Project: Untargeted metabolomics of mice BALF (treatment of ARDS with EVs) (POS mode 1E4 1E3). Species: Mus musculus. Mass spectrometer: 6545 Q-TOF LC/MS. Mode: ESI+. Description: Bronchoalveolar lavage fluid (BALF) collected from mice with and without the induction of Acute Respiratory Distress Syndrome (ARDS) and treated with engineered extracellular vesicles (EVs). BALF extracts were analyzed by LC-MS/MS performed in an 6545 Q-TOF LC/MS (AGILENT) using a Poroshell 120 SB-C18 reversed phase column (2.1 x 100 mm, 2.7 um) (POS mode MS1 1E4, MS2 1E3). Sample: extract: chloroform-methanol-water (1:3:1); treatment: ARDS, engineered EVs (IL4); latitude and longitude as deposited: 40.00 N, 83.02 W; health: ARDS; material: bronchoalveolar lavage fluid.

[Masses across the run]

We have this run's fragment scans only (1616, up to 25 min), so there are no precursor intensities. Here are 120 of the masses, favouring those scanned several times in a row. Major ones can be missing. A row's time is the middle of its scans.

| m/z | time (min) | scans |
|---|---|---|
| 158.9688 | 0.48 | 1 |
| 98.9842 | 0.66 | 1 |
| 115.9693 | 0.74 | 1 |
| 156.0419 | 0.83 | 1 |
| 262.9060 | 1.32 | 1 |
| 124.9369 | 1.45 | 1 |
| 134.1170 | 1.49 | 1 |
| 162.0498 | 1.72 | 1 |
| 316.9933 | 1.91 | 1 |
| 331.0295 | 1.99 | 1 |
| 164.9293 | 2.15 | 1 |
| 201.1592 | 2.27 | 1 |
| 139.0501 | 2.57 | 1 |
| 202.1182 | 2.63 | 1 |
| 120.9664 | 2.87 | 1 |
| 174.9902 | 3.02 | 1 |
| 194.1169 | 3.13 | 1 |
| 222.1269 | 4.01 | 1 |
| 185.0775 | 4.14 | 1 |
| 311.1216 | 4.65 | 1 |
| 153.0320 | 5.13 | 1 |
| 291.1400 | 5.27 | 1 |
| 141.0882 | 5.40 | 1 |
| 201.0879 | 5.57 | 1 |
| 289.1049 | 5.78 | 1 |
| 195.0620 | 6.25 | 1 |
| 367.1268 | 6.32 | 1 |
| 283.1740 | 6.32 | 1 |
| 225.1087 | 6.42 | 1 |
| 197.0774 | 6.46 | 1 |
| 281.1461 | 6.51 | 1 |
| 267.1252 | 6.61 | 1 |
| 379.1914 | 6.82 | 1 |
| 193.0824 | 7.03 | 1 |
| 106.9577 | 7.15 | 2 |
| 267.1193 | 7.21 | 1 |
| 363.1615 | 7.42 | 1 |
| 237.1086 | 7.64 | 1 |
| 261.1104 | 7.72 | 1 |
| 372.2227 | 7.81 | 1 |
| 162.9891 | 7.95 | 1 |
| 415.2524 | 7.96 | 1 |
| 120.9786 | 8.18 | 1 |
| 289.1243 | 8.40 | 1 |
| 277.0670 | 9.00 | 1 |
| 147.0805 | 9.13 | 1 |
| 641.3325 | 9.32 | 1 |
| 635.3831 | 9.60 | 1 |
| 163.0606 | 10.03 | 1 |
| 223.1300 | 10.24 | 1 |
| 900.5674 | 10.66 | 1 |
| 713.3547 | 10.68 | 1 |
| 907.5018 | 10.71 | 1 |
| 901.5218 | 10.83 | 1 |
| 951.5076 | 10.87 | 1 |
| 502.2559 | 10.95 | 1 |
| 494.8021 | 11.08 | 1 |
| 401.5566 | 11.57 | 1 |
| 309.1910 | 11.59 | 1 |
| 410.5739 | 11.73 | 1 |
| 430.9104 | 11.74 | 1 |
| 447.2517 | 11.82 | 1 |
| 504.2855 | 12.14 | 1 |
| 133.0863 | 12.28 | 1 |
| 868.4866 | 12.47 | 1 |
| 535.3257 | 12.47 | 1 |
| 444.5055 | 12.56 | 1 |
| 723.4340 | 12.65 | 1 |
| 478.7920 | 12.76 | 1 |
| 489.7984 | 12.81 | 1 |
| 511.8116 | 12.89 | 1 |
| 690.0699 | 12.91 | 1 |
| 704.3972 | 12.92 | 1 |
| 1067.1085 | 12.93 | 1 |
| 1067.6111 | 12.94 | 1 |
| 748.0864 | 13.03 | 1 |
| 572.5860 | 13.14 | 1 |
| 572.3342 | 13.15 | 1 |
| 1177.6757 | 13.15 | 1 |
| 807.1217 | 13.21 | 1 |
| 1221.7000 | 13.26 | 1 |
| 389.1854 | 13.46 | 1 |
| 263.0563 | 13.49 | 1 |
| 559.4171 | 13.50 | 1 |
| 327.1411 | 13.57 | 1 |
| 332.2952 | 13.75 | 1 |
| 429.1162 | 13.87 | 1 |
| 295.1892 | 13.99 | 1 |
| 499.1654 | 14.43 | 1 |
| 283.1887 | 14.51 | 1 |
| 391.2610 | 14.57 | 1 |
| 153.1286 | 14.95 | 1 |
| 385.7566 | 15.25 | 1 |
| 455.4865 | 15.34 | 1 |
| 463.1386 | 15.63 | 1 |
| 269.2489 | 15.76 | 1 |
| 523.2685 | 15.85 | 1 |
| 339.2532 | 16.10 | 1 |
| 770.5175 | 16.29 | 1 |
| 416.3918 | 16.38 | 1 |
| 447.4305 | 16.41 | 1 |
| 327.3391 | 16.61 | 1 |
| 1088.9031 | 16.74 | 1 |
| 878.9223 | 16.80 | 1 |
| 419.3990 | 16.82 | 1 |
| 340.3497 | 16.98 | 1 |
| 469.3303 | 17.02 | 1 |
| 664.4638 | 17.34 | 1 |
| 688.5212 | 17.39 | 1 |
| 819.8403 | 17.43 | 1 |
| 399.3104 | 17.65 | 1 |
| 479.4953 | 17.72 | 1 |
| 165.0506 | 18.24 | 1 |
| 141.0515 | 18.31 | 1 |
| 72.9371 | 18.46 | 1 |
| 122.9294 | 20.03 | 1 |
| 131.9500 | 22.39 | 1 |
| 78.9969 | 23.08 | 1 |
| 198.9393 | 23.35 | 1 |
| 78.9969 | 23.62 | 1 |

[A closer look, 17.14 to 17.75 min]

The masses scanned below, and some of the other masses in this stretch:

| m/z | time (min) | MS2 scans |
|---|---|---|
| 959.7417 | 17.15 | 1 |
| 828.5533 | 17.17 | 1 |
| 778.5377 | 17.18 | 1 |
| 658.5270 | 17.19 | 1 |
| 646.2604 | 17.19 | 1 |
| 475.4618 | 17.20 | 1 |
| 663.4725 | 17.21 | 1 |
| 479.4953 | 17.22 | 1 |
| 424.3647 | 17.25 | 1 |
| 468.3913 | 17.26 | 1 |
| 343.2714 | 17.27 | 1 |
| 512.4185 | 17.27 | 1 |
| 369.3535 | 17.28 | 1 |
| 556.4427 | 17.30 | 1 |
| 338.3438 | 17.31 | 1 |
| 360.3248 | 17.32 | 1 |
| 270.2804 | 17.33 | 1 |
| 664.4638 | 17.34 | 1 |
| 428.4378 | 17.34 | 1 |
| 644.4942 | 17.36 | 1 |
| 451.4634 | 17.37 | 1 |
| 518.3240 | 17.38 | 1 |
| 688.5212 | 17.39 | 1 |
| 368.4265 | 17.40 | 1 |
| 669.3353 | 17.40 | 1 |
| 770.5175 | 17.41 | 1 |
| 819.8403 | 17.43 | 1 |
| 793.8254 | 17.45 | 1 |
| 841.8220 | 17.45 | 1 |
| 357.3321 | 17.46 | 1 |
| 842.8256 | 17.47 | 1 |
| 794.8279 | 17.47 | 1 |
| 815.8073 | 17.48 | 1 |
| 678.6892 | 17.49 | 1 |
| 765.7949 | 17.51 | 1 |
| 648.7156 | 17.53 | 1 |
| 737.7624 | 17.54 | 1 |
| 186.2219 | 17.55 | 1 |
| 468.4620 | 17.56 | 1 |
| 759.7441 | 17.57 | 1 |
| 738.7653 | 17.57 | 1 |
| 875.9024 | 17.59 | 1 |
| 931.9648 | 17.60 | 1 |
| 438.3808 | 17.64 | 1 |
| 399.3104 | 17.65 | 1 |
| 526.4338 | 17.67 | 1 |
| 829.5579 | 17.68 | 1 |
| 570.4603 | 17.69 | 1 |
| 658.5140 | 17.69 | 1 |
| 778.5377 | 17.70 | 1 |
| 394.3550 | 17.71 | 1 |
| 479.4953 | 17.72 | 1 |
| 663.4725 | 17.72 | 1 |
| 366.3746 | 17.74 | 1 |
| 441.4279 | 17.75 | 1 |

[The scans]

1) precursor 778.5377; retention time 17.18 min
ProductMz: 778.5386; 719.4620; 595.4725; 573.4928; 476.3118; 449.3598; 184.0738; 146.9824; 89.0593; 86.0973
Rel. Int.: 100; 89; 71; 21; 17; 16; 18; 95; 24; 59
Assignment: A weak lead: PC 34:3, C42H78NO8P, [M+Na]+. This scan alone may not settle the call. Confidence 0.62.
Peaks:
- 778.5386 C42H78NNaO8P+ (precursor)
- 719.4620 C39H69NaO8P+ (loss of C3H9N)
- 595.4725 C39H63O4+
- 146.9824 C2H5NaO4P+
- 86.0973 C5H12N+

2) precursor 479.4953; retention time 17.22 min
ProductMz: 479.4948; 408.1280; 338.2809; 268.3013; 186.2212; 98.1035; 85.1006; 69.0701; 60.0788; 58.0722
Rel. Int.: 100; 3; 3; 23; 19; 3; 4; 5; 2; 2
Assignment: Tentative composition C31H63N2O+. This scan alone may not settle the call.

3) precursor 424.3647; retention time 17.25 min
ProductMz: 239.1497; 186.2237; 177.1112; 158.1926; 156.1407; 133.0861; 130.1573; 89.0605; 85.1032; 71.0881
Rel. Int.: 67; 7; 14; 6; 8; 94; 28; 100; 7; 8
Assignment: Likely Laureth-5, CCCCCCCCCCCCOCCOCCOCCOCCOCCO or a close isomer (C22H46O6, [M+NH4]+). Confidence 0.74.
Possible structures for C22H46O6 [M+NH4]+ (probability):
- Laureth-5, CCCCCCCCCCCCOCCOCCOCCOCCOCCO (0.47)
- CCCCCCCCCCC(C)OCCOCCOCCOCCOCCO (0.17)
- CCCCCCCCCC(CC)OCCOCCOCCOCCOCCO (0.09)
- CCCCCCCC(CCCC)OCCOCCOCCOCCOCCO (0.04)
- other (0.23)
Peaks:
- 239.1497 C10H23O6+

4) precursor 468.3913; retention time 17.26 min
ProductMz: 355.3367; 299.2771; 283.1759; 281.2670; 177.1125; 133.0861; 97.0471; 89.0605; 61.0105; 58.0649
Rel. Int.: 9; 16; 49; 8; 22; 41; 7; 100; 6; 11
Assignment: Ion C24H54NO7+, likely [M+NH4]+ of C24H50O7; structure open. Confidence 0.92.
Possible structures for C24H50O7 [M+NH4]+ (probability):
- Hexaethylene glycol monododecyl ether, CCCCCCCCCCCCOCCOCCOCCOCCOCCOCCO (0.12)
- CCCCCCCCCCC(C)OCCOCCOCCOCCOCCOCCO (in silico) (0.06)
- CCCCCCCC(CCCC)OCCOCCOCCOCCOCCOCCO (0.04)
- other (0.78)
Peaks:
- 283.1759 C12H27O7+

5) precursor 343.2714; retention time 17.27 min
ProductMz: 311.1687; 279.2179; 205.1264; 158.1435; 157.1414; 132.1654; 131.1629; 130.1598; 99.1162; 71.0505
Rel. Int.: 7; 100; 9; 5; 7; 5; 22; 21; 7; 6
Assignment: No formula scored well. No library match.

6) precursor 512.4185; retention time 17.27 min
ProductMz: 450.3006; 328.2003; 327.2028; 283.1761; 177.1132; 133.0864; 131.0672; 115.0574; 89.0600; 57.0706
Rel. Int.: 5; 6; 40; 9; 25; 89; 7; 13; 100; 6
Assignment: Composition C26H58NO8+; not identified further. Confidence 0.99.
Peaks:
- 283.1761 C12H27O7+
- 177.1132 C11H15NO+•
- 133.0864 C6H13O3+
- 89.0600 C4H9O2+
- 57.0706 C4H9+

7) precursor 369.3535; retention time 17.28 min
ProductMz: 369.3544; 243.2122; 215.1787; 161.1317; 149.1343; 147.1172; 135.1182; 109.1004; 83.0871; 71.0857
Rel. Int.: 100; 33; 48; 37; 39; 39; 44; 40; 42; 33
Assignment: No formula scored well. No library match.

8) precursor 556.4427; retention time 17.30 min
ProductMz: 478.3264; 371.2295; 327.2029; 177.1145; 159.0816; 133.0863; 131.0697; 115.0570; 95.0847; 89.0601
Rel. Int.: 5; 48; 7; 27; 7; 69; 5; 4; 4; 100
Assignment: Composition C28H62NO9+; not identified further. Confidence 1.00.
Peaks:
- 177.1145 C11H15NO+•
- 133.0863 C6H13O3+
- 131.0697 C6H11O3+
- 95.0847 C7H11+
- 89.0601 C4H9O2+

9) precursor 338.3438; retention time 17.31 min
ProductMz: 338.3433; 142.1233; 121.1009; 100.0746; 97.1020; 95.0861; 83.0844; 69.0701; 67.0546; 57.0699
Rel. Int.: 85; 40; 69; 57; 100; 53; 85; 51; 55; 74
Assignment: A weak lead: FA 22:1 amide, C22H43NO, [M+H]+. Confidence 0.55.
Peaks:
- 338.3433 C22H44NO+ (precursor)
- 142.1233 C8H16NO+
- 121.1009 C9H13+
- 100.0746 C5H10NO+
- 97.1020 C7H13+
- 95.0861 C7H11+
- 83.0844 C6H11+
- 69.0701 C5H9+
- 67.0546 C5H7+
- 57.0699 C4H9+

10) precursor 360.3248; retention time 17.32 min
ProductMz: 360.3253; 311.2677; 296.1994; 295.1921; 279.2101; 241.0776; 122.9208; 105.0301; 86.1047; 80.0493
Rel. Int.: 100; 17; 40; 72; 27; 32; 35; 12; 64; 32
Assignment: Comes out with scan 9, and together they fit one molecule, C22H43NO, as [M+H]+ there and [M+Na]+ here. So this ion is probably C22H43NNaO+.

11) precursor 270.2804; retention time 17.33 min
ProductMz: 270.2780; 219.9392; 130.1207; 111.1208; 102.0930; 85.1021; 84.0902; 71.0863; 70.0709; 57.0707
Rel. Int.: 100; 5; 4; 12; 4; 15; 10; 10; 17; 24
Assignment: Composition C17H36NO+; not identified further. This scan alone may not settle the call.

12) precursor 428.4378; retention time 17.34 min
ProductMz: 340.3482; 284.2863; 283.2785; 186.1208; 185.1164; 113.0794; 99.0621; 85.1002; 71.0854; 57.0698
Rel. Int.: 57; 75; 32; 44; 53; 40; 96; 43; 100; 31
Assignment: No formula scored well. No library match.

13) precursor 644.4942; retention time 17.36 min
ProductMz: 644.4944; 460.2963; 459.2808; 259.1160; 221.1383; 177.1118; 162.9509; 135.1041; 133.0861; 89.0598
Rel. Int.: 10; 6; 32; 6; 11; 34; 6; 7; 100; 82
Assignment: Ion C32H70NO11+, likely [M+NH4]+ of C32H66O11; structure open. Confidence 0.87. Class: Organooxygen compounds.
Possible structures for C32H66O11 [M+NH4]+ (probability):
- CCCCCCCCCCCCOCCOCCOCCOCCOCCOCCOCCOCCOCCOCCO (0.37)
- CC(C)CC(C)CC(CC(C)C)OCCOCCOCCOCCOCCOCCOCCOCCOCCOCCO (0.06)
- CCCCCCCCCCC(C)OCCOCCOCCOCCOCCOCCOCCOCCOCCOCCO (in silico) (0.04)
- other (0.53)
Peaks:
- 644.4944 C32H70NO11+ (precursor)
- 459.2808 C20H43O11+
- 259.1160 C12H19O6+
- 221.1383 C10H21O5+
- 177.1118 C8H17O4+
- 133.0861 C6H13O3+
- 89.0598 C4H9O2+

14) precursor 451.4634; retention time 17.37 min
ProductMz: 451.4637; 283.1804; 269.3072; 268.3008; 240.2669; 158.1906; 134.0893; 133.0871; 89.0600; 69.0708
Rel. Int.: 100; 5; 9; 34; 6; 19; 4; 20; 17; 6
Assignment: No formula scored well. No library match.

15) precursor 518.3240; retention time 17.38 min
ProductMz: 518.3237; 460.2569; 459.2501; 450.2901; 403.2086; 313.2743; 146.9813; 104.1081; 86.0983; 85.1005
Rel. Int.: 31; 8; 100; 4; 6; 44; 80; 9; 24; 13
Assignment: A weak lead: LPC 16:0, C24H50NO7P, [M+Na]+. Confidence 0.69.
Peaks:
- 518.3237 C24H50NNaO7P+ (precursor)
- 459.2501 C21H41NaO7P+ (loss of C3H9N)
- 313.2743 C19H37O3+
- 146.9813 C2H5NaO4P+
- 85.1005 C6H13+

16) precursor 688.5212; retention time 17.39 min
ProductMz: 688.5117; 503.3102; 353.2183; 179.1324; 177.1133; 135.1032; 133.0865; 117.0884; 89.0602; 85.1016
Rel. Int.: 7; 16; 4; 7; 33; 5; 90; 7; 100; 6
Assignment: Tentative composition C34H74NO12+. Confidence 0.89.
Peaks:
- 688.5117 C34H74NO12+ (precursor)
- 177.1133 C11H15NO+•
- 133.0865 C6H13O3+
- 89.0602 C4H9O2+
- 85.1016 C6H13+

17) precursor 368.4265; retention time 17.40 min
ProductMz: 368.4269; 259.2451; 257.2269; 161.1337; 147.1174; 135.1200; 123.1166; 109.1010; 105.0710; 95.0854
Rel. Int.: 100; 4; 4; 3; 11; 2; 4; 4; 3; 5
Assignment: Ranked ion formulas (unconfirmed): C25H54N+ 0.20. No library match.

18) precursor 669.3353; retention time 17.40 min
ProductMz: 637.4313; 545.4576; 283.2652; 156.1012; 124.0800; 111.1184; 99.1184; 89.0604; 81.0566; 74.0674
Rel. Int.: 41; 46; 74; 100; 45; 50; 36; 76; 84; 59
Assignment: No formula scored well. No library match.

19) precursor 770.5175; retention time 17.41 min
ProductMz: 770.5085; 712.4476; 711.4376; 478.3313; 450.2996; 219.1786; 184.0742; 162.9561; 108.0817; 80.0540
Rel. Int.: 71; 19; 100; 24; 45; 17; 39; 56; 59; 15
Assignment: No formula scored well. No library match.

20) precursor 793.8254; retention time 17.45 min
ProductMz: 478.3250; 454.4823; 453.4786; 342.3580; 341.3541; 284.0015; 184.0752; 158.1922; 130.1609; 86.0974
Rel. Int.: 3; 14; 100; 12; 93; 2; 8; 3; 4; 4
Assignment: Tentative composition C50H105N4O2+. This scan alone may not settle the call. Confidence 0.61.
Peaks:
- 453.4786 C29H61N2O+
- 341.3541 C21H45N2O+

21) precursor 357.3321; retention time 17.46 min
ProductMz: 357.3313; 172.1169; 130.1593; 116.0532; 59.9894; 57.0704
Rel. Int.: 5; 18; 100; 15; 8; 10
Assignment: Ion C21H45N2S+, likely [M+H]+ of C21H44N2S; structure open. Confidence 0.96.
Possible structures for C21H44N2S [M+H]+ (probability):
- CCCCCCCCCCCCNC(=S)N(CCCC)CCCC (in silico) (0.22)
- other (0.78)
Peaks:
- 357.3313 C21H45N2S+ (precursor)
- 130.1593 C8H20N+
- 116.0532 C5H10NS+
- 59.9894 CH2NS+
- 57.0704 C4H9+

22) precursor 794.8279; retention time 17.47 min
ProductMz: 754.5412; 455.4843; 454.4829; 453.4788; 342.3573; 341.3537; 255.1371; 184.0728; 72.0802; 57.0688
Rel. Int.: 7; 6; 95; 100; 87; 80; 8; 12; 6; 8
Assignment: No formula scored well. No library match.

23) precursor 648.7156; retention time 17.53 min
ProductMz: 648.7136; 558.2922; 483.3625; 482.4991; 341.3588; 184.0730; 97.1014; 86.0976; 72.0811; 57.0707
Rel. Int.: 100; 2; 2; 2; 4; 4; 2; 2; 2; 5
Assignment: No formula scored well. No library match.

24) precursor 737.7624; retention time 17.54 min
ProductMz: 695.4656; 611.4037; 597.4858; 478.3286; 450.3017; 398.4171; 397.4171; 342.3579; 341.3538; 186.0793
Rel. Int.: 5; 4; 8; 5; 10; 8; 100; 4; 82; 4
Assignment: Tentative composition C46H97N4O2+. This scan alone may not settle the call.

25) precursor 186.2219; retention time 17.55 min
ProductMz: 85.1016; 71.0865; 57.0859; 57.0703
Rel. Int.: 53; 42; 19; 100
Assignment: Composition C12H28N+; not identified further. Confidence 1.00.
Peaks:
- 85.1016 C6H13+
- 71.0865 C5H11+
- 57.0703 C4H9+

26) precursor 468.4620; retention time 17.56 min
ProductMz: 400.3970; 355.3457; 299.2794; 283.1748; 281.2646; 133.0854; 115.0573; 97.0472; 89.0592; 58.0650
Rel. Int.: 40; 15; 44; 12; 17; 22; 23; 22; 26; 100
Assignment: No formula scored well. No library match.

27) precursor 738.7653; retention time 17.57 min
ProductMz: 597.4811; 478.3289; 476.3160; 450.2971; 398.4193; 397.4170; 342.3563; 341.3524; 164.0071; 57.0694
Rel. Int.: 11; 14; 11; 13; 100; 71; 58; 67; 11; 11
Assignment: No formula scored well. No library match.

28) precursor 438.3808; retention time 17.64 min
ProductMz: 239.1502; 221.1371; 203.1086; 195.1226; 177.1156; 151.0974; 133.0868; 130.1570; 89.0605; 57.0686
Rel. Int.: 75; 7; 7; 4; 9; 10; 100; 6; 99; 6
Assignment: Tentative composition C23H52NO6+. This scan alone may not settle the call.

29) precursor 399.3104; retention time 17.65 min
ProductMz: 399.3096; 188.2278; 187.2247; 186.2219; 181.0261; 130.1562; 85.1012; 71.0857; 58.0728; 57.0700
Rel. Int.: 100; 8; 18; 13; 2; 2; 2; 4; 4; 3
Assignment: No formula scored well. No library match.

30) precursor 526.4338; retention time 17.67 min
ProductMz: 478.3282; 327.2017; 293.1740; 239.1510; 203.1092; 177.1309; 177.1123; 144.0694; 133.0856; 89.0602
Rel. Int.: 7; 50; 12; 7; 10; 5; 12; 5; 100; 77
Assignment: Ion C27H60NO8+, likely [M+NH4]+ of C27H56O8; structure open. Confidence 0.95.
Possible structures for C27H56O8 [M+NH4]+ (probability):
- CCCCCCCCCCCCCOCCOCCOCCOCCOCCOCCOCCO (0.19)
- CCCCCCCCCCCC(C)OCCOCCOCCOCCOCCOCCOCCO (in silico) (0.10)
- other (0.71)
Peaks:
- 327.2017 C14H31O8+

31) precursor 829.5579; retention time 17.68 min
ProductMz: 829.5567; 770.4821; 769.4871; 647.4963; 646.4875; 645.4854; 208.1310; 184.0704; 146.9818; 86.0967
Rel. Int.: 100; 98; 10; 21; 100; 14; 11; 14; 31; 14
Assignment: Neutral losses: C3H9N to 770.4821. No formula scored well. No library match.

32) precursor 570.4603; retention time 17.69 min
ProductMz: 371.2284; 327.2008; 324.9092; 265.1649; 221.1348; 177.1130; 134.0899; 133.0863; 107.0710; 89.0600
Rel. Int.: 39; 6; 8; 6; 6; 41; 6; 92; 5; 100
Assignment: Composition C29H64NO9+; not identified further. Confidence 0.97.
Peaks:
- 371.2284 C16H35O9+
- 327.2008 C14H31O8+
- 265.1649 C12H25O6+
- 177.1130 C11H15NO+•
- 133.0863 C6H13O3+
- 107.0710 C4H11O3+
- 89.0600 C4H9O2+

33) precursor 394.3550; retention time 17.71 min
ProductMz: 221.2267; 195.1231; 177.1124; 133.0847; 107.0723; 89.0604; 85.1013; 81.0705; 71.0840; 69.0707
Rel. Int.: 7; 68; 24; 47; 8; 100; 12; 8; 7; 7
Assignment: [M+NH4]+ of C21H44O5; a weak lead is 2-[2-[2-(2-tridecoxyethoxy)ethoxy]ethoxy]ethanol, CCCCCCCCCCCCCOCCOCCOCCOCCO or something close to it. Confidence 0.59. Class: Organooxygen compounds.
Peaks:
- 195.1231 C8H19O5+
- 85.1013 C6H13+
- 81.0705 C6H9+
- 69.0707 C5H9+

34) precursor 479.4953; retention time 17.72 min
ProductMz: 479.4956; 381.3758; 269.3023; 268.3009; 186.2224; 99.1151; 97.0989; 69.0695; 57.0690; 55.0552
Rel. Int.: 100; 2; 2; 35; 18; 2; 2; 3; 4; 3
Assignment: Ion C31H63N2O+, likely [M+H]+ of C31H62N2O; structure open. Confidence 0.93.
Possible structures for C31H62N2O [M+H]+ (probability):
- CCCCCCCCC=CCCCCCCCCNC(=O)NCCCCCCCCCCCC (in silico) (0.18)
- other (0.82)
Peaks:
- 479.4956 C31H63N2O+ (precursor)
- 268.3009 C18H38N+
- 186.2224 C12H28N+
- 69.0695 C5H9+
- 57.0690 C4H9+
- 55.0552 C4H7+

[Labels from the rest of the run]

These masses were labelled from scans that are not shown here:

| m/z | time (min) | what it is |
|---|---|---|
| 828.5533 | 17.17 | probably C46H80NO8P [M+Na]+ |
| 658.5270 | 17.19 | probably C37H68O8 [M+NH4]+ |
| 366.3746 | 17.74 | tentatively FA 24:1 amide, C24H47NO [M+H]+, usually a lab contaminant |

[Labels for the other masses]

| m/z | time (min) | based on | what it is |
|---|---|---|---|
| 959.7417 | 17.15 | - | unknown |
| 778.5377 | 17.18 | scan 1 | tentatively PC 34:3, C42H78NO8P [M+Na]+ |
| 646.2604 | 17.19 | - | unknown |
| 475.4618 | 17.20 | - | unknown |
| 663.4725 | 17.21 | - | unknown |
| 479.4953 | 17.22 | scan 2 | tentatively C31H63N2O+ |
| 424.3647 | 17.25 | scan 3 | likely Laureth-5 or an isomer, C22H46O6 [M+NH4]+, usually a lab contaminant |
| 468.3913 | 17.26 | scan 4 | probably C24H50O7 [M+NH4]+ |
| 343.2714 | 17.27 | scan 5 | unknown |
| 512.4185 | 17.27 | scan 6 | C26H58NO8+ |
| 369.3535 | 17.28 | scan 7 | unknown |
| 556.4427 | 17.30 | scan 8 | C28H62NO9+ |
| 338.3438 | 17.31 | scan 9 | tentatively FA 22:1 amide, C22H43NO [M+H]+, usually a lab contaminant |
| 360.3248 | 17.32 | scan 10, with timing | probably [M+Na]+ of the molecule that gives 338.3438 (tentatively FA 22:1 amide), usually a lab contaminant |
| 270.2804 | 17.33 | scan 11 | probably C17H36NO+ |
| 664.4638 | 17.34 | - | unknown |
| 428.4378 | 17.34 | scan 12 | unknown |
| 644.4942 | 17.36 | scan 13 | probably C32H66O11 [M+NH4]+ |
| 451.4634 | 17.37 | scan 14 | unknown |
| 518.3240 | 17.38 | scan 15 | tentatively LPC 16:0, C24H50NO7P [M+Na]+ |
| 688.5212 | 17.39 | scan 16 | tentatively C34H74NO12+ |
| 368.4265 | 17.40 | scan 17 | unknown |
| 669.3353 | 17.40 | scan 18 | unknown |
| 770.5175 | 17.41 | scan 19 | unknown |
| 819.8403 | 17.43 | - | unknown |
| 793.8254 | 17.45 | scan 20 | tentatively C50H105N4O2+ |
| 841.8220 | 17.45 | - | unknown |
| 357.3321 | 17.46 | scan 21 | probably C21H44N2S [M+H]+ |
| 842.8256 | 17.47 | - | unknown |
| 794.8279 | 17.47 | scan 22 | unknown |
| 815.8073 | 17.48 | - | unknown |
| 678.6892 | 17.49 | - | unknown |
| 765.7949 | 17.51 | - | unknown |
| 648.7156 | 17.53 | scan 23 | unknown |
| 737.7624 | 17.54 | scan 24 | tentatively C46H97N4O2+ |
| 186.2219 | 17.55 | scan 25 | C12H28N+ |
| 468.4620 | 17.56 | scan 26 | unknown |
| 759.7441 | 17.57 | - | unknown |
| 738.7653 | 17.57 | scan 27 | unknown |
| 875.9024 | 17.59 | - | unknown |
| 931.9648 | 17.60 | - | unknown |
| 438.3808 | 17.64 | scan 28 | tentatively C23H52NO6+ |
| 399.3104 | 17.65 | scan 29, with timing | probably [M+Na]+ of the molecule that gives 394.3550 (C21H44O5), usually a lab contaminant |
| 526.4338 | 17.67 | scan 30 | probably C27H56O8 [M+NH4]+ |
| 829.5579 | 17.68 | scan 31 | unknown |
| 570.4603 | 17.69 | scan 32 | C29H64NO9+ |
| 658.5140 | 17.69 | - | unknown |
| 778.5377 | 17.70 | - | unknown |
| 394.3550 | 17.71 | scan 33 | tentatively 2-[2-[2-(2-tridecoxyethoxy)ethoxy]ethoxy]ethanol or an isomer, C21H44O5 [M+NH4]+, usually a lab contaminant |
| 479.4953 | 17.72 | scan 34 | probably C31H62N2O [M+H]+ |
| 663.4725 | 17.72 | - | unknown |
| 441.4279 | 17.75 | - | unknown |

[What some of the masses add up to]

- At 17.31 min, 2 masses probably come from one molecule, tentatively FA 22:1 amide (C22H43NO), usually a lab contaminant: 338.3438 [M+H]+ and 360.3248 [M+Na]+.
- At 17.71 min, 2 masses probably come from one molecule, tentatively 2-[2-[2-(2-tridecoxyethoxy)ethoxy]ethoxy]ethanol or an isomer (C21H44O5), usually a lab contaminant: 394.3550 [M+NH4]+ and 399.3104 [M+Na]+.